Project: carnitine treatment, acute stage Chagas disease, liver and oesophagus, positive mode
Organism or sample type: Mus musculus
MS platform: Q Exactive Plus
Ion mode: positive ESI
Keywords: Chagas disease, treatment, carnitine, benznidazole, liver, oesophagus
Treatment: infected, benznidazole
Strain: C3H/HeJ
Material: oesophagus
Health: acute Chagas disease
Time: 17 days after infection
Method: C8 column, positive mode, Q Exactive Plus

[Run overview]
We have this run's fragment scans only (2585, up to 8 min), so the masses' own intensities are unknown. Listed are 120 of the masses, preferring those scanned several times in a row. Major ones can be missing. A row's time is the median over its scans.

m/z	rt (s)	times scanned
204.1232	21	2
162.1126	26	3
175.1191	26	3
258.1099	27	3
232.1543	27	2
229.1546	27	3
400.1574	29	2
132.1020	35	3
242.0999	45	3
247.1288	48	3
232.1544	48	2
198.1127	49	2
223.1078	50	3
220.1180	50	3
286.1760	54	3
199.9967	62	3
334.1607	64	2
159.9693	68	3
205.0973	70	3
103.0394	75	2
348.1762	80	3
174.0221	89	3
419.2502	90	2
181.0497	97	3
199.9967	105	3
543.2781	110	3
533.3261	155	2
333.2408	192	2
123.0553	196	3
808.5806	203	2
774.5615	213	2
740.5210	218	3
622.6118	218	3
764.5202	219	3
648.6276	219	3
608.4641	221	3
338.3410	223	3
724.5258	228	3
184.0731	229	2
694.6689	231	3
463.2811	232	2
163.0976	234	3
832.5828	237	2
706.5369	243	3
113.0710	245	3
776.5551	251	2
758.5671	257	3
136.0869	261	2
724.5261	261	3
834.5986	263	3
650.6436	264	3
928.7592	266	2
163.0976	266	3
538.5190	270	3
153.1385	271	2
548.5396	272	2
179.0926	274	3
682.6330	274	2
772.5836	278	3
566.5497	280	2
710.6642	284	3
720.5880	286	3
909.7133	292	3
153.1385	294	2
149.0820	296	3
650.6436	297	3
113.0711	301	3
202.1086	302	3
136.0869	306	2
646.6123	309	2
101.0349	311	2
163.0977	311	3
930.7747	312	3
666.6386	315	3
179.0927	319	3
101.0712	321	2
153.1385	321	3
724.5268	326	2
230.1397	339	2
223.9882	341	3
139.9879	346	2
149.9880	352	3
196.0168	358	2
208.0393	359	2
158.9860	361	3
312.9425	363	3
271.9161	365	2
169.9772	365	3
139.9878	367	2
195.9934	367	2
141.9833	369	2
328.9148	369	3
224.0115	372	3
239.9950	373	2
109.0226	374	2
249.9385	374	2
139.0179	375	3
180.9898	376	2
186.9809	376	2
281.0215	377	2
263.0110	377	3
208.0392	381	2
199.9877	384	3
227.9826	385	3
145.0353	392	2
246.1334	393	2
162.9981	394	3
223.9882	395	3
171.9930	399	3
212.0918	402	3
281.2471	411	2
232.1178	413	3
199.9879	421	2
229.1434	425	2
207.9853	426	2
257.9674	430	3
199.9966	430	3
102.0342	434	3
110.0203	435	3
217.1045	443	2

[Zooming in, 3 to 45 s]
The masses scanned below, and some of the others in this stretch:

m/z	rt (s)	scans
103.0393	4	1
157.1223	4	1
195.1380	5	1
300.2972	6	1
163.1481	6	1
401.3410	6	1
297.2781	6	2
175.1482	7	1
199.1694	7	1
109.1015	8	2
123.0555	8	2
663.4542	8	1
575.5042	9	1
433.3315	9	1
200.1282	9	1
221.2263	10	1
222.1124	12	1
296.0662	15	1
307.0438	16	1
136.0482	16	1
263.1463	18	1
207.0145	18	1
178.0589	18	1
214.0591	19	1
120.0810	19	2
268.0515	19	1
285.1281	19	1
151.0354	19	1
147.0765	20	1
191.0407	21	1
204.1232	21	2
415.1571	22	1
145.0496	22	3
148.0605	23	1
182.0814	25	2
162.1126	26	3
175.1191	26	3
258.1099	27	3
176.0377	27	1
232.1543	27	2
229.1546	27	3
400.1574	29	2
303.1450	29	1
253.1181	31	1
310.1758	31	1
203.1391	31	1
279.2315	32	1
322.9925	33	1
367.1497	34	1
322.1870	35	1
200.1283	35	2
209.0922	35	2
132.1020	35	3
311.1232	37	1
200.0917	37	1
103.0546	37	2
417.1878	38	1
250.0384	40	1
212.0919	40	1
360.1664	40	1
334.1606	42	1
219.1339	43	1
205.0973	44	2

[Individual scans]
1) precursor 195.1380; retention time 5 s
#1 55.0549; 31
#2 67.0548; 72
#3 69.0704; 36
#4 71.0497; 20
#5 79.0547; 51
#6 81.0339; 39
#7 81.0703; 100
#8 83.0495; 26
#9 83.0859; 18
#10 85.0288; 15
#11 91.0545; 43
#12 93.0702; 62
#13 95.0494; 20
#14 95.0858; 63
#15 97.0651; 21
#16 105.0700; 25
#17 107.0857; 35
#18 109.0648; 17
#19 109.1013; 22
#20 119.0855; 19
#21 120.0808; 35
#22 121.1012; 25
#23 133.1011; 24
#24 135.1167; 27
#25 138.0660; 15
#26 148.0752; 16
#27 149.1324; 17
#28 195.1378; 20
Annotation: The ion is best explained as C12H19O2+.
Annotated peaks:
  55.0549: C4H7+
  67.0548: C5H7+
  69.0704: C5H9+
  71.0497: C4H7O+
  79.0547: C6H7+
  81.0339: C5H5O+
  81.0703: C6H9+
  83.0495: C5H7O+
  83.0859: C6H11+
  85.0288: C4H5O2+
  91.0545: C7H7+
  93.0702: C7H9+
  95.0494: C6H7O+
  95.0858: C7H11+
  97.0651: C6H9O+ loss of C6H10O
  105.0700: C8H9+ loss of C4H10O2
  107.0857: C8H11+ loss of C4H8O2
  109.0648: C7H9O+ loss of C5H10O
  109.1013: C8H13+ loss of C4H6O2
  119.0855: C9H11+ loss of C3H8O2
  121.1012: C9H13+ loss of C3H6O2
  133.1011: C10H13+ loss of C2H6O2
  135.1167: C10H15+ loss of C2H4O2
  149.1324: C11H17+ loss of CH2O2
  195.1378: C12H19O2+ (precursor)

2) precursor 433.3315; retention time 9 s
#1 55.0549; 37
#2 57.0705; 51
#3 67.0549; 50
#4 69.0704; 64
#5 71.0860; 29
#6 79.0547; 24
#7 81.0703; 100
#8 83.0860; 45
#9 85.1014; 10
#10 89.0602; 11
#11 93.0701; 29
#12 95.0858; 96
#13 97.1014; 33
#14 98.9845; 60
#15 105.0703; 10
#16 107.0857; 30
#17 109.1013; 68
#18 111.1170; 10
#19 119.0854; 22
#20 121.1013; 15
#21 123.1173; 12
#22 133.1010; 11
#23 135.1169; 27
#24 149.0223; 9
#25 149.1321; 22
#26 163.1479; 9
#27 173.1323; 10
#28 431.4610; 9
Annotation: Ion formula C27H45O4+; adduct and structure open. Estimated probability 1.00. Likely class: Steroids and steroid derivatives.
Annotated peaks:
  55.0549: C4H7+
  57.0705: C4H9+
  67.0549: C5H7+
  69.0704: C5H9+
  71.0860: C5H11+
  79.0547: C6H7+
  81.0703: C6H9+
  83.0860: C6H11+
  85.1014: C6H13+
  93.0701: C7H9+
  95.0858: C7H11+
  97.1014: C7H13+
  105.0703: C8H9+
  107.0857: C8H11+
  109.1013: C8H13+
  111.1170: C8H15+
  119.0854: C9H11+
  121.1013: C9H13+
  123.1173: C9H15+
  133.1010: C10H13+
  135.1169: C10H15+
  149.1321: C11H17+
  163.1479: C12H19+
  173.1323: C13H17+

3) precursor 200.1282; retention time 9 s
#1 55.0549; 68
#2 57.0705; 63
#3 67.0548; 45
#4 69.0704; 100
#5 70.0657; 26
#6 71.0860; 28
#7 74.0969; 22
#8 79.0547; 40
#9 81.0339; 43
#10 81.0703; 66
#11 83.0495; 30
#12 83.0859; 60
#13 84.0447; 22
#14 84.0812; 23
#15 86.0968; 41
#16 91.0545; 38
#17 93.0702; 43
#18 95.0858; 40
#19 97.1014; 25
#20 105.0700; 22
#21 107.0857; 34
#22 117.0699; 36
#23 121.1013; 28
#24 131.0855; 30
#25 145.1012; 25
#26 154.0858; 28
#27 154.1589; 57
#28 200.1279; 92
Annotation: Ion formula C10H18NO3+; adduct and structure open. Estimated probability 0.91.
Annotated peaks:
  55.0549: C4H7+
  57.0705: C4H9+
  67.0548: C5H7+
  69.0704: C5H9+
  71.0860: C5H11+
  79.0547: C6H7+
  81.0339: C5H5O+
  81.0703: C6H9+
  83.0495: C5H7O+
  83.0859: C6H11+
  91.0545: C7H7+
  93.0702: C7H9+
  95.0858: C7H11+
  97.1014: C7H13+
  105.0700: C8H9+
  107.0857: C8H11+ loss of C2H7NO3
  117.0699: C9H9+
  121.1013: C9H13+ loss of CH5NO3
  154.0858: C8H12NO2+ loss of C2H6O
  200.1279: C10H18NO3+ (precursor)

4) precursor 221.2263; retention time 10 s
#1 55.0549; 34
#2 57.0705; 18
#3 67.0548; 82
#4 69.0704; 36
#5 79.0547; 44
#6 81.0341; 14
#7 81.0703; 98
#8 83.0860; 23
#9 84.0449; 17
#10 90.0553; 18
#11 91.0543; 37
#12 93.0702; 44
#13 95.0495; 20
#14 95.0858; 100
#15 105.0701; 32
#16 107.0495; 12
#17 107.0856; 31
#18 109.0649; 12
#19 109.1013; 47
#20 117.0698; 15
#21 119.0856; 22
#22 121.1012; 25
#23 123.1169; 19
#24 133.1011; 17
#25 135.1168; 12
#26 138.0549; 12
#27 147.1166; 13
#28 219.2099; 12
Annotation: Ion formula C16H29+; adduct and structure open. Estimated probability 1.00.
Annotated peaks:
  55.0549: C4H7+
  57.0705: C4H9+
  67.0548: C5H7+
  69.0704: C5H9+
  79.0547: C6H7+
  81.0703: C6H9+
  83.0860: C6H11+
  93.0702: C7H9+
  95.0858: C7H11+
  107.0856: C8H11+
  109.1013: C8H13+
  121.1012: C9H13+
  123.1169: C9H15+ loss of C7H14
  135.1168: C10H15+ loss of C6H14

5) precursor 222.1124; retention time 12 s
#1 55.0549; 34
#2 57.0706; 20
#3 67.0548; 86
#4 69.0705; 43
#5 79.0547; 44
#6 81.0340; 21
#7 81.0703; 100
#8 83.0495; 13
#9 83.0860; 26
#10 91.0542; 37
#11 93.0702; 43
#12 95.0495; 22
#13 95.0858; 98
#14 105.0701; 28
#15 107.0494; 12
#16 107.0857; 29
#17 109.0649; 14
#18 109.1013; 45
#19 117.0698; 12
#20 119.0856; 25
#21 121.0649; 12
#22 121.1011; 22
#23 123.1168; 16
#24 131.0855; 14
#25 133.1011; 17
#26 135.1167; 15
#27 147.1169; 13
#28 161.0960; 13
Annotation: Ion formula C12H16NO3+; adduct and structure open. Estimated probability 0.95.
Annotated peaks:
  55.0549: C4H7+
  57.0706: C4H9+
  67.0548: C5H7+
  69.0705: C5H9+
  79.0547: C6H7+
  81.0340: C5H5O+
  81.0703: C6H9+
  83.0495: C5H7O+
  83.0860: C6H11+
  91.0542: C7H7+
  93.0702: C7H9+
  95.0495: C6H7O+
  95.0858: C7H11+
  105.0701: C8H9+
  107.0494: C7H7O+
  107.0857: C8H11+
  109.0649: C7H9O+
  109.1013: C8H13+
  117.0698: C9H9+
  119.0856: C9H11+
  121.0649: C8H9O+
  121.1011: C9H13+
  123.1168: C9H15+ loss of C3HNO3
  131.0855: C10H11+ loss of C2H5NO3
  133.1011: C10H13+ loss of C2H3NO3
  135.1167: C10H15+ loss of C2HNO3
  147.1169: C11H15+ loss of CHNO3
  161.0960: C11H13O+ loss of CH3NO2

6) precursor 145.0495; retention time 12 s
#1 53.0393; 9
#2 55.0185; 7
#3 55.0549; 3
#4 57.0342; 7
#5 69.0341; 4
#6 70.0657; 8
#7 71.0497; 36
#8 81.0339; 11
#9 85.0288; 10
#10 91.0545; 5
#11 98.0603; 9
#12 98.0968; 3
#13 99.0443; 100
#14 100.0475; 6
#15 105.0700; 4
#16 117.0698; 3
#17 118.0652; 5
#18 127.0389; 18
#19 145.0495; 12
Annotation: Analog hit: Monomethyl glutaric acid | COC(=O)CCCC(=O)O | [M+H-H2O]+ | delta +15.9949 | +O. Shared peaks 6, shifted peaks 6. That gives C6H9O4+. Treat the relationship as a lead only.
Annotated peaks:
  53.0393: C4H5+ loss of C2H4O4
  55.0185: C3H3O+ loss of C3H6O3
  55.0549: C4H7+ loss of C2H2O4
  57.0342: C3H5O+ loss of C3H4O3
  69.0341: C4H5O+ loss of C2H4O3
  71.0497: C4H7O+ loss of C2H2O3
  81.0339: C5H5O+ loss of CH2O2 + H2O
  85.0288: C4H5O2+ loss of C2H4O2
  99.0443: C5H7O2+ loss of CH2O2
  127.0389: C6H7O3+ loss of H2O
  145.0495: C6H9O4+ (precursor)

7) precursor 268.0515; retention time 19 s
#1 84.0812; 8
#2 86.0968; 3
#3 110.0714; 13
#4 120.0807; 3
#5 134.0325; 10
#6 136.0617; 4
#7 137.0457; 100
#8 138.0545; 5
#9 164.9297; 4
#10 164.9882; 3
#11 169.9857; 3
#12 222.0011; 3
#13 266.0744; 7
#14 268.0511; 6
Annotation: Best ion formula, uncertain: C9H15KN3O2S+. Another ion of the same compound would help confirm this.

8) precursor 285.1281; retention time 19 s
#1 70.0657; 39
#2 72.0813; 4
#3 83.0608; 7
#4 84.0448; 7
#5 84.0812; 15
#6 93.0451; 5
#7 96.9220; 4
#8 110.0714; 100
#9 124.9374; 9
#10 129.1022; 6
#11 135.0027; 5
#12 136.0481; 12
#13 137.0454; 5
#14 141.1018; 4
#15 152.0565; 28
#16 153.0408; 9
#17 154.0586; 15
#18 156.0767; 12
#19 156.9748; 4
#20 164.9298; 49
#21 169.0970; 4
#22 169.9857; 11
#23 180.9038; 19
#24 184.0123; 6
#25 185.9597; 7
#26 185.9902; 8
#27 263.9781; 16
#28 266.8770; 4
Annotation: Low-mass fragments fit 156.0767 C6H10N3O2+, 84.0812 C5H10N+, 84.0448 C4H6NO+, 83.0608 C4H7N2+, 70.0657 C4H8N+. Possible markers: 84.0812 (lysine or pipecolate immonium), 70.0657 (proline immonium). No confident formula. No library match.

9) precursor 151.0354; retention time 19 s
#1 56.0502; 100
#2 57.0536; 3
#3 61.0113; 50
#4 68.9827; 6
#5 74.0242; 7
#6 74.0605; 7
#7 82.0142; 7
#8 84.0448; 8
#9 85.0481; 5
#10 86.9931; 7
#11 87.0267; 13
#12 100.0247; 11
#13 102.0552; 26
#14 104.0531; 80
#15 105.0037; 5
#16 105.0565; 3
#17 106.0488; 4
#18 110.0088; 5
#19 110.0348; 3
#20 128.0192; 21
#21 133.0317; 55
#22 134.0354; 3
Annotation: Low-mass fragments fit 84.0448 C4H6NO+, 74.0242 C2H4NO2+. No confident formula. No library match.

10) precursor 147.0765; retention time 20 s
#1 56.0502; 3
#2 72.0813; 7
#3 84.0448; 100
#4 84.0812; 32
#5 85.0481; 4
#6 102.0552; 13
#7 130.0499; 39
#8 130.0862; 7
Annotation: [M+H]+ of Glutamine (C5H10N2O3); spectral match. N=C(O)CCC(N)C(=O)O. (Organic acids and derivatives / Carboxylic acids and derivatives).
Annotated peaks:
  56.0502: C3H6N+ loss of C2H5NO3
  84.0448: C4H6NO+ loss of CH5NO2
  102.0552: C4H8NO2+ loss of CH3NO
  130.0499: C5H8NO3+ loss of NH3

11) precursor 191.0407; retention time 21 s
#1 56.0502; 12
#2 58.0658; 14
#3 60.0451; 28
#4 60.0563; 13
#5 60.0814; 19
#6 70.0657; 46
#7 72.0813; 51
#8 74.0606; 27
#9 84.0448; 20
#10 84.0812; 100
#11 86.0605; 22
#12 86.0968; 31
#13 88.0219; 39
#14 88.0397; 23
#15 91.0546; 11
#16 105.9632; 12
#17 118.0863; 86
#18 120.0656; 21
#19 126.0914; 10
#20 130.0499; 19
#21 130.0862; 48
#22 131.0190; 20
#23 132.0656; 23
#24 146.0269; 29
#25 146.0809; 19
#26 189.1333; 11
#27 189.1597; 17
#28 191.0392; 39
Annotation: Elutes with scan 10, and the two masses fit one molecule, C5H10N2O3, as [M+H]+ there and [M+2Na-H]+ here. Without that clue: Losses from the precursor: C2H4O2 to 131.0190. Low-mass fragments fit 130.0499 C5H8NO3+, 120.0656 C4H10NO3+. No confident formula. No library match.

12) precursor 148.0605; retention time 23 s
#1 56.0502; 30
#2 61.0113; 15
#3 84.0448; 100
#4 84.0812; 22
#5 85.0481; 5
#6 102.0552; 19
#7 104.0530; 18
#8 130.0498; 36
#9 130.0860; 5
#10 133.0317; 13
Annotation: Best structure, with high confidence: glutamic acid, NC(CCC(=O)O)C(=O)O (C5H9NO4, [M+H]+). Estimated probability 0.98. Likely class: Carboxylic acids and derivatives.
Annotated peaks:
  56.0502: C3H6N+ loss of C2H4O4
  84.0448: C4H6NO+ loss of CH2O2 + H2O
  102.0552: C4H8NO2+ loss of CH2O2
  130.0498: C5H8NO3+ loss of H2O
Chance of each structure for C5H9NO4 [M+H]+:
  glutamic acid, NC(CCC(=O)O)C(=O)O (98%)
  none of these (2%)

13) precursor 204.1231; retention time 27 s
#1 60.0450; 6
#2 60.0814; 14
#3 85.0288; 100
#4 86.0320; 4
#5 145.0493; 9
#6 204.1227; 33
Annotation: [M]+ of Acetylcarnitine (C9H18NO4); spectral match. OC(=O)CC(C[N+](C)(C)C)OC(C)=O In shorthand, CAR 2:0. Regioisomers cannot be ruled out by MS2. Belongs to Fatty Acyls.
Annotated peaks:
  60.0814: C3H10N+ protonated trimethylamine
  85.0288: C4H5O2+ acylcarnitine marker
  145.0493: C6H9O4+ from *CC(CC(=O)O)OC(C)=O
  204.1227: C9H18NO4+ (precursor)

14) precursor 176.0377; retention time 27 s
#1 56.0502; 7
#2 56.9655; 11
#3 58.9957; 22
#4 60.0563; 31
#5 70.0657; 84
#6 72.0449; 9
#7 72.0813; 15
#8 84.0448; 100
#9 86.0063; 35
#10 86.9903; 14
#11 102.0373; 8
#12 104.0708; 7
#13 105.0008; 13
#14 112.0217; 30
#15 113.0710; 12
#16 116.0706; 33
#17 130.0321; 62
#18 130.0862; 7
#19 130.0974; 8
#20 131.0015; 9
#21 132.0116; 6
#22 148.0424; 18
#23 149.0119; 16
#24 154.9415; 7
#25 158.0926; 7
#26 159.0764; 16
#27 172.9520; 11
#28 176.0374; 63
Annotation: Ion formula C6H10NO3S+; adduct and structure open. Estimated probability 0.99. Likely class: Carboxylic acids and derivatives.
Annotated peaks:
  56.0502: C3H6N+
  58.9957: C2H3S+
  70.0657: C4H8N+
  72.0449: C3H6NO+
  72.0813: C4H10N+
  84.0448: C4H6NO+ loss of C2H4O2S
  86.0063: C3H4NS+ loss of C3H6O3
  86.9903: C3H3OS+ loss of C3H7NO2
  102.0373: C4H8NS+ loss of C2H2O3
  104.0708: C4H10NO2+ loss of C2OS
  105.0008: C3H5O2S+ loss of C3H5NO
  112.0217: C5H6NS+ loss of CH2O2 + H2O
  116.0706: C5H10NO2+ loss of COS
  130.0321: C5H8NOS+ loss of CH2O2
  132.0116: C4H6NO2S+ loss of C2H4O
  148.0424: C5H10NO2S+ loss of CO
  176.0374: C6H10NO3S+ (precursor)

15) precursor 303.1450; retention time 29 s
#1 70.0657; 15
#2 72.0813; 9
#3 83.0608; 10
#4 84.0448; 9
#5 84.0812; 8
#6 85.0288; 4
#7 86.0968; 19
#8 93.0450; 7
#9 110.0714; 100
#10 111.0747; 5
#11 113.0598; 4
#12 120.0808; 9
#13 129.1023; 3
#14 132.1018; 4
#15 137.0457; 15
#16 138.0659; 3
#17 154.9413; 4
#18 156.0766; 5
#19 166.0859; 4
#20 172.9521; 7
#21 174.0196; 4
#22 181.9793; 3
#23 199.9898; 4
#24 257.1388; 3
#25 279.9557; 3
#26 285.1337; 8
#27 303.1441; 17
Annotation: C15H19N4O3+; most likely C15H18N4O3 as [M+H]+. No structure assigned. Estimated probability 0.94. Likely class: Carboxylic acids and derivatives.
Annotated peaks:
  70.0657: C4H8N+
  72.0813: C4H10N+
  83.0608: C4H7N2+
  84.0448: C4H6NO+
  84.0812: C5H10N+
  86.0968: C5H12N+
  93.0450: C5H5N2+
  110.0714: C5H8N3+
  120.0808: C8H10N+
  132.1018: C6H14NO2+
  137.0457: C5H5N4O+
  156.0766: C6H10N3O2+
  166.0859: C9H12NO2+
  303.1441: C15H19N4O3+ (precursor)
Chance of each structure for C15H18N4O3 [M+H]+:
  Histidinyl-Phenylalanine, NC(Cc1cnc[nH]1)C(=O)NC(Cc1ccccc1)C(=O)O (26%)
  none of these (74%)

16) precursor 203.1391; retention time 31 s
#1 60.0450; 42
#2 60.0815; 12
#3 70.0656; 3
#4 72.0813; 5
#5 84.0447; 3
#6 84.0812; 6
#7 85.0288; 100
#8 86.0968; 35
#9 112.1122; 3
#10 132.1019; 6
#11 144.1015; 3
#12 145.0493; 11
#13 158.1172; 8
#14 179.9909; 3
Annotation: Ion formula C9H19N2O3+; adduct and structure open. Estimated probability 0.96.
Annotated peaks:
  60.0450: C2H6NO+
  60.0815: C3H10N+
  72.0813: C4H10N+
  84.0812: C5H10N+
  85.0288: C4H5O2+
  86.0968: C5H12N+
  132.1019: C6H14NO2+ loss of C3H5NO
  158.1172: C8H16NO2+ loss of CH3NO

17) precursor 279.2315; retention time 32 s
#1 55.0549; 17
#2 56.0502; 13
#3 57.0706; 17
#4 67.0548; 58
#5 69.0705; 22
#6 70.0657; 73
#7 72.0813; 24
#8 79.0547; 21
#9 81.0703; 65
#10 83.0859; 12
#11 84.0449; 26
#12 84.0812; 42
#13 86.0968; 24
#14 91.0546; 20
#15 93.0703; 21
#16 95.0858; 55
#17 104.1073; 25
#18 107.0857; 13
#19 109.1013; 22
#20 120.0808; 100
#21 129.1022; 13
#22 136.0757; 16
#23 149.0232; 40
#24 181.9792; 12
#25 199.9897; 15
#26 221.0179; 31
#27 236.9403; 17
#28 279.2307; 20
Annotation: Low-mass fragments fit 109.1013 C8H13+, 107.0857 C8H11+, 95.0858 C7H11+, 93.0703 C7H9+, 91.0546 C7H7+, 86.0968 C5H12N+, 83.0859 C6H11+, 81.0703 C6H9+, 79.0547 C6H7+, 72.0813 C4H10N+, 70.0657 C4H8N+, 69.0705 C5H9+, 67.0548 C5H7+, 57.0706 C4H9+, 56.0502 C3H6N+, 55.0549 C4H7+. Possible markers: 91.0546 (benzyl or tropylium), 86.0968 (leucine or isoleucine immonium), 70.0657 (proline immonium). No confident formula. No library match.

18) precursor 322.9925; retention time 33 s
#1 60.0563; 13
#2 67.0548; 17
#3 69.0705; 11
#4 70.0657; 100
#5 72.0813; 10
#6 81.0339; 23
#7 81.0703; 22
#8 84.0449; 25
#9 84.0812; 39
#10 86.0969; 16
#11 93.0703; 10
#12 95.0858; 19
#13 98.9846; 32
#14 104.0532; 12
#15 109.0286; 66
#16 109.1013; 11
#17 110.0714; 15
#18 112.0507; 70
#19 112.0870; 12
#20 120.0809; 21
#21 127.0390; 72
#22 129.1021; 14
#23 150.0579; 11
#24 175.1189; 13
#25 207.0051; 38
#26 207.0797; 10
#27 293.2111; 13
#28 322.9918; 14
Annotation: Low-mass fragments fit 120.0809 C8H10N+, 112.0870 C5H10N3+, 112.0507 C4H6N3O+, 110.0714 C5H8N3+, 109.1013 C8H13+, 109.0286 C6H5O2+, 95.0858 C7H11+, 93.0703 C7H9+, 86.0969 C5H12N+, 84.0812 C5H10N+, 84.0449 C4H6NO+, 81.0703 C6H9+, 81.0339 C5H5O+, 72.0813 C4H10N+, 70.0657 C4H8N+, 69.0705 C5H9+, 67.0548 C5H7+. Possible markers: 120.0809 (phenylalanine immonium), 86.0969 (leucine or isoleucine immonium), 84.0812 (lysine or pipecolate immonium). No confident formula. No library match.

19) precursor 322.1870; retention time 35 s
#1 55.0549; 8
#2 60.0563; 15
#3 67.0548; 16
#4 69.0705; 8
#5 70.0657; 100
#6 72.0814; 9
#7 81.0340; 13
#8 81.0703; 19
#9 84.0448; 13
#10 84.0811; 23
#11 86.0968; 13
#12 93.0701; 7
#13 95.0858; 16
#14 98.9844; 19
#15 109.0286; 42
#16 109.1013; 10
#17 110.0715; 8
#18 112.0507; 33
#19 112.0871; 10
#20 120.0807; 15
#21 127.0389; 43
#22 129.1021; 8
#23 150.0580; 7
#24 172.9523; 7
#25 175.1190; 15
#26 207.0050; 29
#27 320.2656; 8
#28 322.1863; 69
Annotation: Best ion formula, uncertain: C15H24N5O3+. Estimated probability 0.54.
Annotated peaks:
  55.0549: C4H7+
  67.0548: C5H7+
  69.0705: C5H9+
  70.0657: C4H8N+
  72.0814: C4H10N+
  81.0340: C5H5O+
  81.0703: C6H9+
  84.0448: C4H6NO+
  84.0811: C5H10N+
  86.0968: C5H12N+
  93.0701: C7H9+
  95.0858: C7H11+
  109.0286: C6H5O2+
  109.1013: C8H13+
  110.0715: C5H8N3+
  112.0507: C4H6N3O+
  112.0871: C5H10N3+
  120.0807: C8H10N+
  127.0389: C6H7O3+
  129.1021: C6H13N2O+
  175.1190: C6H15N4O2+
  322.1863: C15H24N5O3+ (precursor)

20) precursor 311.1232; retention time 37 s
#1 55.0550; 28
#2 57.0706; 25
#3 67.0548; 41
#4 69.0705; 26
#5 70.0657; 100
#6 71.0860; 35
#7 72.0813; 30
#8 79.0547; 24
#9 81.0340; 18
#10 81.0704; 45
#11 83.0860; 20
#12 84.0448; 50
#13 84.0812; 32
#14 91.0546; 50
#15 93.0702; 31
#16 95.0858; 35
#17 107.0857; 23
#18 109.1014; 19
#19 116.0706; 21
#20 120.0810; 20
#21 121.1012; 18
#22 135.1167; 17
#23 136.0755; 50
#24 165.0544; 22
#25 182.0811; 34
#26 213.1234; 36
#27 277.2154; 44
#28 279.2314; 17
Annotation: Best ion formula, uncertain: C14H19N2O6+. Estimated probability 0.80.
Annotated peaks:
  55.0550: C4H7+
  57.0706: C4H9+
  67.0548: C5H7+
  69.0705: C5H9+
  70.0657: C4H8N+
  71.0860: C5H11+
  72.0813: C4H10N+
  79.0547: C6H7+
  81.0340: C5H5O+
  81.0704: C6H9+
  83.0860: C6H11+
  84.0448: C4H6NO+
  84.0812: C5H10N+
  91.0546: C7H7+
  93.0702: C7H9+
  95.0858: C7H11+
  107.0857: C8H11+
  109.1014: C8H13+
  116.0706: C5H10NO2+
  120.0810: C8H10N+
  121.1012: C9H13+
  135.1167: C10H15+
  136.0755: C8H10NO+
  165.0544: C9H9O3+
  182.0811: C9H12NO3+
  213.1234: C10H17N2O3+ loss of C4H2O3
Chance of each structure for C14H18N2O6 [M+H]+:
  Glutamyltyrosine, NC(CCC(=O)NC(Cc1ccc(O)cc1)C(=O)O)C(=O)O (13%)
  alpha-Glutamyl-Tyrosine, NC(CCC(=O)O)C(=O)NC(Cc1ccc(O)cc1)C(=O)O (6%)
  none of these (81%)

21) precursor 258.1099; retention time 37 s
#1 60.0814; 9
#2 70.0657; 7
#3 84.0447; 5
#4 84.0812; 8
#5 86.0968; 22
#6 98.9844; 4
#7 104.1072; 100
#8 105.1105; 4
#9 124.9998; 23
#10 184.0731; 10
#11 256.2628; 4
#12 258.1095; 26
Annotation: Formula C10H21NO4 ([M+K]+), rings plus double bonds: 1. No structure assigned.
Annotated peaks:
  60.0814: C3H10N+
  70.0657: C4H8N+
  84.0447: C4H6NO+
  84.0812: C5H10N+
  86.0968: C5H12N+
  98.9844: C2H4KO2+
  104.1072: C5H14NO+
  124.9998: C4H6KO2+
  258.1095: C10H21KNO4+ (precursor)

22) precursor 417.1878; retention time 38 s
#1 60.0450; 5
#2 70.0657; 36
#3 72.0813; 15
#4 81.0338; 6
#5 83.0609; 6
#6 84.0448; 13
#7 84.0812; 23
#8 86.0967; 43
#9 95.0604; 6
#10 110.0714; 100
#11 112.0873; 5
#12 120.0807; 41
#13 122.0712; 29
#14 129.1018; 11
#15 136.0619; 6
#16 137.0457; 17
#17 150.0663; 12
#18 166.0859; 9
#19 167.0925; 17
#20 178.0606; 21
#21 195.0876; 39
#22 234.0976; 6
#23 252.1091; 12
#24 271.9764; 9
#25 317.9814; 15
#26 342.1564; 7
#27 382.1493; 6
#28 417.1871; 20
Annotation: C19H25N6O5+; most likely C19H24N6O5 as [M+H]+. No structure assigned. Estimated probability 0.97. Likely class: Polypeptides.
Annotated peaks:
  60.0450: C2H6NO+
  70.0657: C4H8N+
  72.0813: C4H10N+
  81.0338: C5H5O+
  83.0609: C4H7N2+
  84.0448: C4H6NO+
  84.0812: C5H10N+
  86.0967: C5H12N+
  95.0604: C5H7N2+
  110.0714: C5H8N3+
  112.0873: C5H10N3+
  120.0807: C8H10N+
  122.0712: C6H8N3+
  129.1018: C6H13N2O+
  136.0619: C5H6N5+
  150.0663: C7H8N3O+
  166.0859: C9H12NO2+
  178.0606: C8H8N3O2+
  195.0876: C8H11N4O2+
  252.1091: C10H14N5O3+
  342.1564: C17H20N5O3+ loss of C2H5NO2
  417.1871: C19H25N6O5+ (precursor)
Chance of each structure for C19H24N6O5 [M+H]+:
  NCC(=O)NCC(=O)NC(Cc1cnc[nH]1)C(=O)NC(Cc1ccccc1)C(=O)O (in silico) (13%)
  NC(Cc1cnc[nH]1)C(=O)NCC(=O)NCC(=O)NC(Cc1ccccc1)C(=O)O (in silico) (5%)
  none of these (82%)

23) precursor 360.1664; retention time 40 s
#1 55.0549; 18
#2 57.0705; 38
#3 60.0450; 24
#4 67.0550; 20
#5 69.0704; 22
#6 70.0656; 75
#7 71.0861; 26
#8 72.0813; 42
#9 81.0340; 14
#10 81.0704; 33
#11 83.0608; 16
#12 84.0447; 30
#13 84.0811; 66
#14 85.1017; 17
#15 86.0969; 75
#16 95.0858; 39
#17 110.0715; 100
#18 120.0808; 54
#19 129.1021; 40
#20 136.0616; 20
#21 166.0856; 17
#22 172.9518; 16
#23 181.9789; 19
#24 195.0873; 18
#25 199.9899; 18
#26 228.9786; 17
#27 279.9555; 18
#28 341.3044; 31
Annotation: Low-mass fragments fit 120.0808 C8H10N+, 110.0715 C5H8N3+, 95.0858 C7H11+, 86.0969 C5H12N+, 85.1017 C6H13+, 84.0811 C5H10N+, 84.0447 C4H6NO+, 83.0608 C4H7N2+, 81.0704 C6H9+, 81.0340 C5H5O+, 72.0813 C4H10N+, 71.0861 C5H11+, 70.0656 C4H8N+, 69.0704 C5H9+, 67.0550 C5H7+, 60.0450 C2H6NO+, 57.0705 C4H9+, 55.0549 C4H7+. Possible markers: 120.0808 (phenylalanine immonium), 110.0715 (histidine immonium), 86.0969 (leucine or isoleucine immonium). Ranked ion formulas (unconfirmed): C17H22N5O4+ 0.35. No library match.

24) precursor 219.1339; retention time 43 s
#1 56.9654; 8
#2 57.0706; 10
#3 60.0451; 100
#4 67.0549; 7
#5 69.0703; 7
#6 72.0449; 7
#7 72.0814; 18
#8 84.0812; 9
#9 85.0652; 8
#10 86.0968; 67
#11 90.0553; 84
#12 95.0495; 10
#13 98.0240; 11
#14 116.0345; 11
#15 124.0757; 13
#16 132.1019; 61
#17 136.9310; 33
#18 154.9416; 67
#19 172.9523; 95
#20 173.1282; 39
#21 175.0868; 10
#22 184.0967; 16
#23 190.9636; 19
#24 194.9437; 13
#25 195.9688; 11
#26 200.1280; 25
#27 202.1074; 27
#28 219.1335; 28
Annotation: Tentatively Serylleucine, CC(C)CC(NC(=O)C(N)CO)C(=O)O or a related isomer (C9H18N2O4, [M+H]+). Estimated probability 0.60. Likely class: Carboxylic acids and derivatives.
Annotated peaks:
  57.0706: C4H9+
  60.0451: C2H6NO+
  67.0549: C5H7+
  69.0703: C5H9+
  72.0449: C3H6NO+
  72.0814: C4H10N+
  84.0812: C5H10N+
  85.0652: C5H9O+
  86.0968: C5H12N+
  90.0553: C3H8NO2+
  95.0495: C6H7O+
  98.0240: C4H4NO2+
  116.0345: C4H6NO3+
  124.0757: C7H10NO+
  132.1019: C6H14NO2+ loss of C3H5NO2
  173.1282: C8H17N2O2+ loss of CH2O2
  184.0967: C9H14NO3+ loss of H2O + NH3
  202.1074: C9H16NO4+ loss of NH3
  219.1335: C9H19N2O4+ (precursor)
Chance of each structure for C9H18N2O4 [M+H]+:
  Serylleucine, CC(C)CC(NC(=O)C(N)CO)C(=O)O (18%)
  Ser-Ile, CCC(C)C(NC(=O)C(N)CO)C(=O)O (18%)
  none of these (64%)

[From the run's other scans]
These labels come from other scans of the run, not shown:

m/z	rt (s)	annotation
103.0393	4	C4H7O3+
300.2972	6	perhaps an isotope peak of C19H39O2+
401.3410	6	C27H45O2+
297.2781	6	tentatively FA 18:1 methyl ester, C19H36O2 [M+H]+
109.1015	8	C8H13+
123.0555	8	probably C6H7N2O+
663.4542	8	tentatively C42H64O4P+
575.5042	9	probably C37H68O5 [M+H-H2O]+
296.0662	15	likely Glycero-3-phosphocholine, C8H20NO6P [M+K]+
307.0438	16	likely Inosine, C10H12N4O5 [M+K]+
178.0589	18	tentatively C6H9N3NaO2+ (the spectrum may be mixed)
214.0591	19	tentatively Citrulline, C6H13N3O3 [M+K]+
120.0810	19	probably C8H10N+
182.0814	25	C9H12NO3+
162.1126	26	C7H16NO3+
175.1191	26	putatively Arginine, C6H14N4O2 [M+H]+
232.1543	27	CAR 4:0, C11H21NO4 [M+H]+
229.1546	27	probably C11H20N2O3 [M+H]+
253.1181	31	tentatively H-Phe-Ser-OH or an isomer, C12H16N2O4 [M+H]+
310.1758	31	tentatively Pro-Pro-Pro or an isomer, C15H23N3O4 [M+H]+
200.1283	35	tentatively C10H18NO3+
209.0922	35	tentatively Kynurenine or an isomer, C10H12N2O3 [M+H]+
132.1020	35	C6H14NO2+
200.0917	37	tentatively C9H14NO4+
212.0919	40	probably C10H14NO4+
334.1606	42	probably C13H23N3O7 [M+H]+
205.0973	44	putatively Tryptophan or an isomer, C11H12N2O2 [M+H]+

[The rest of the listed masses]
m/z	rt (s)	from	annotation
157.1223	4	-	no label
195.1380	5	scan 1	C12H19O2+
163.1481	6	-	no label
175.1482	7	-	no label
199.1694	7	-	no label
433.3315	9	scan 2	C27H45O4+
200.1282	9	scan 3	C10H18NO3+
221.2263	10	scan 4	C16H29+
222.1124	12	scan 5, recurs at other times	C12H16NO3+ (perhaps background, or a peak's tail)
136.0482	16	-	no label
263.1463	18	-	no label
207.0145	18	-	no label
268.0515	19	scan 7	tentatively C9H15KN3O2S+
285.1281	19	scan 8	no label
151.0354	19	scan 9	no label
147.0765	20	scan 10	putatively Glutamine, C5H10N2O3 [M+H]+
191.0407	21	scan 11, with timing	probably [M+2Na-H]+ of the molecule that gives 147.0765 (putatively Glutamine)
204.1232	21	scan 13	putatively Acetylcarnitine, C9H18NO4 [M]+
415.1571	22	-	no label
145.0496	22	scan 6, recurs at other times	C6H9O4+ (perhaps background, or a peak's tail)
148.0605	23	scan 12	glutamic acid, C5H9NO4 [M+H]+
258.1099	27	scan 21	probably C10H21NO4 [M+K]+
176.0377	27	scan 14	C6H10NO3S+
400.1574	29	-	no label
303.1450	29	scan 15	probably C15H18N4O3 [M+H]+
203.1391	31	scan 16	C9H19N2O3+
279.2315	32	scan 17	no label
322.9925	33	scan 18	no label
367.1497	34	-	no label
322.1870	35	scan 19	tentatively C15H24N5O3+
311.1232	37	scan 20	tentatively C14H19N2O6+
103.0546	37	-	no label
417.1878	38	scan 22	probably C19H24N6O5 [M+H]+
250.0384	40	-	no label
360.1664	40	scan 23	no label
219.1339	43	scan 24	tentatively Serylleucine or an isomer, C9H18N2O4 [M+H]+

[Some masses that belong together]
- At 20 s, 2 masses probably come from one molecule, putatively Glutamine (C5H10N2O3): 147.0765 [M+H]+ and 191.0407 [M+2Na-H]+.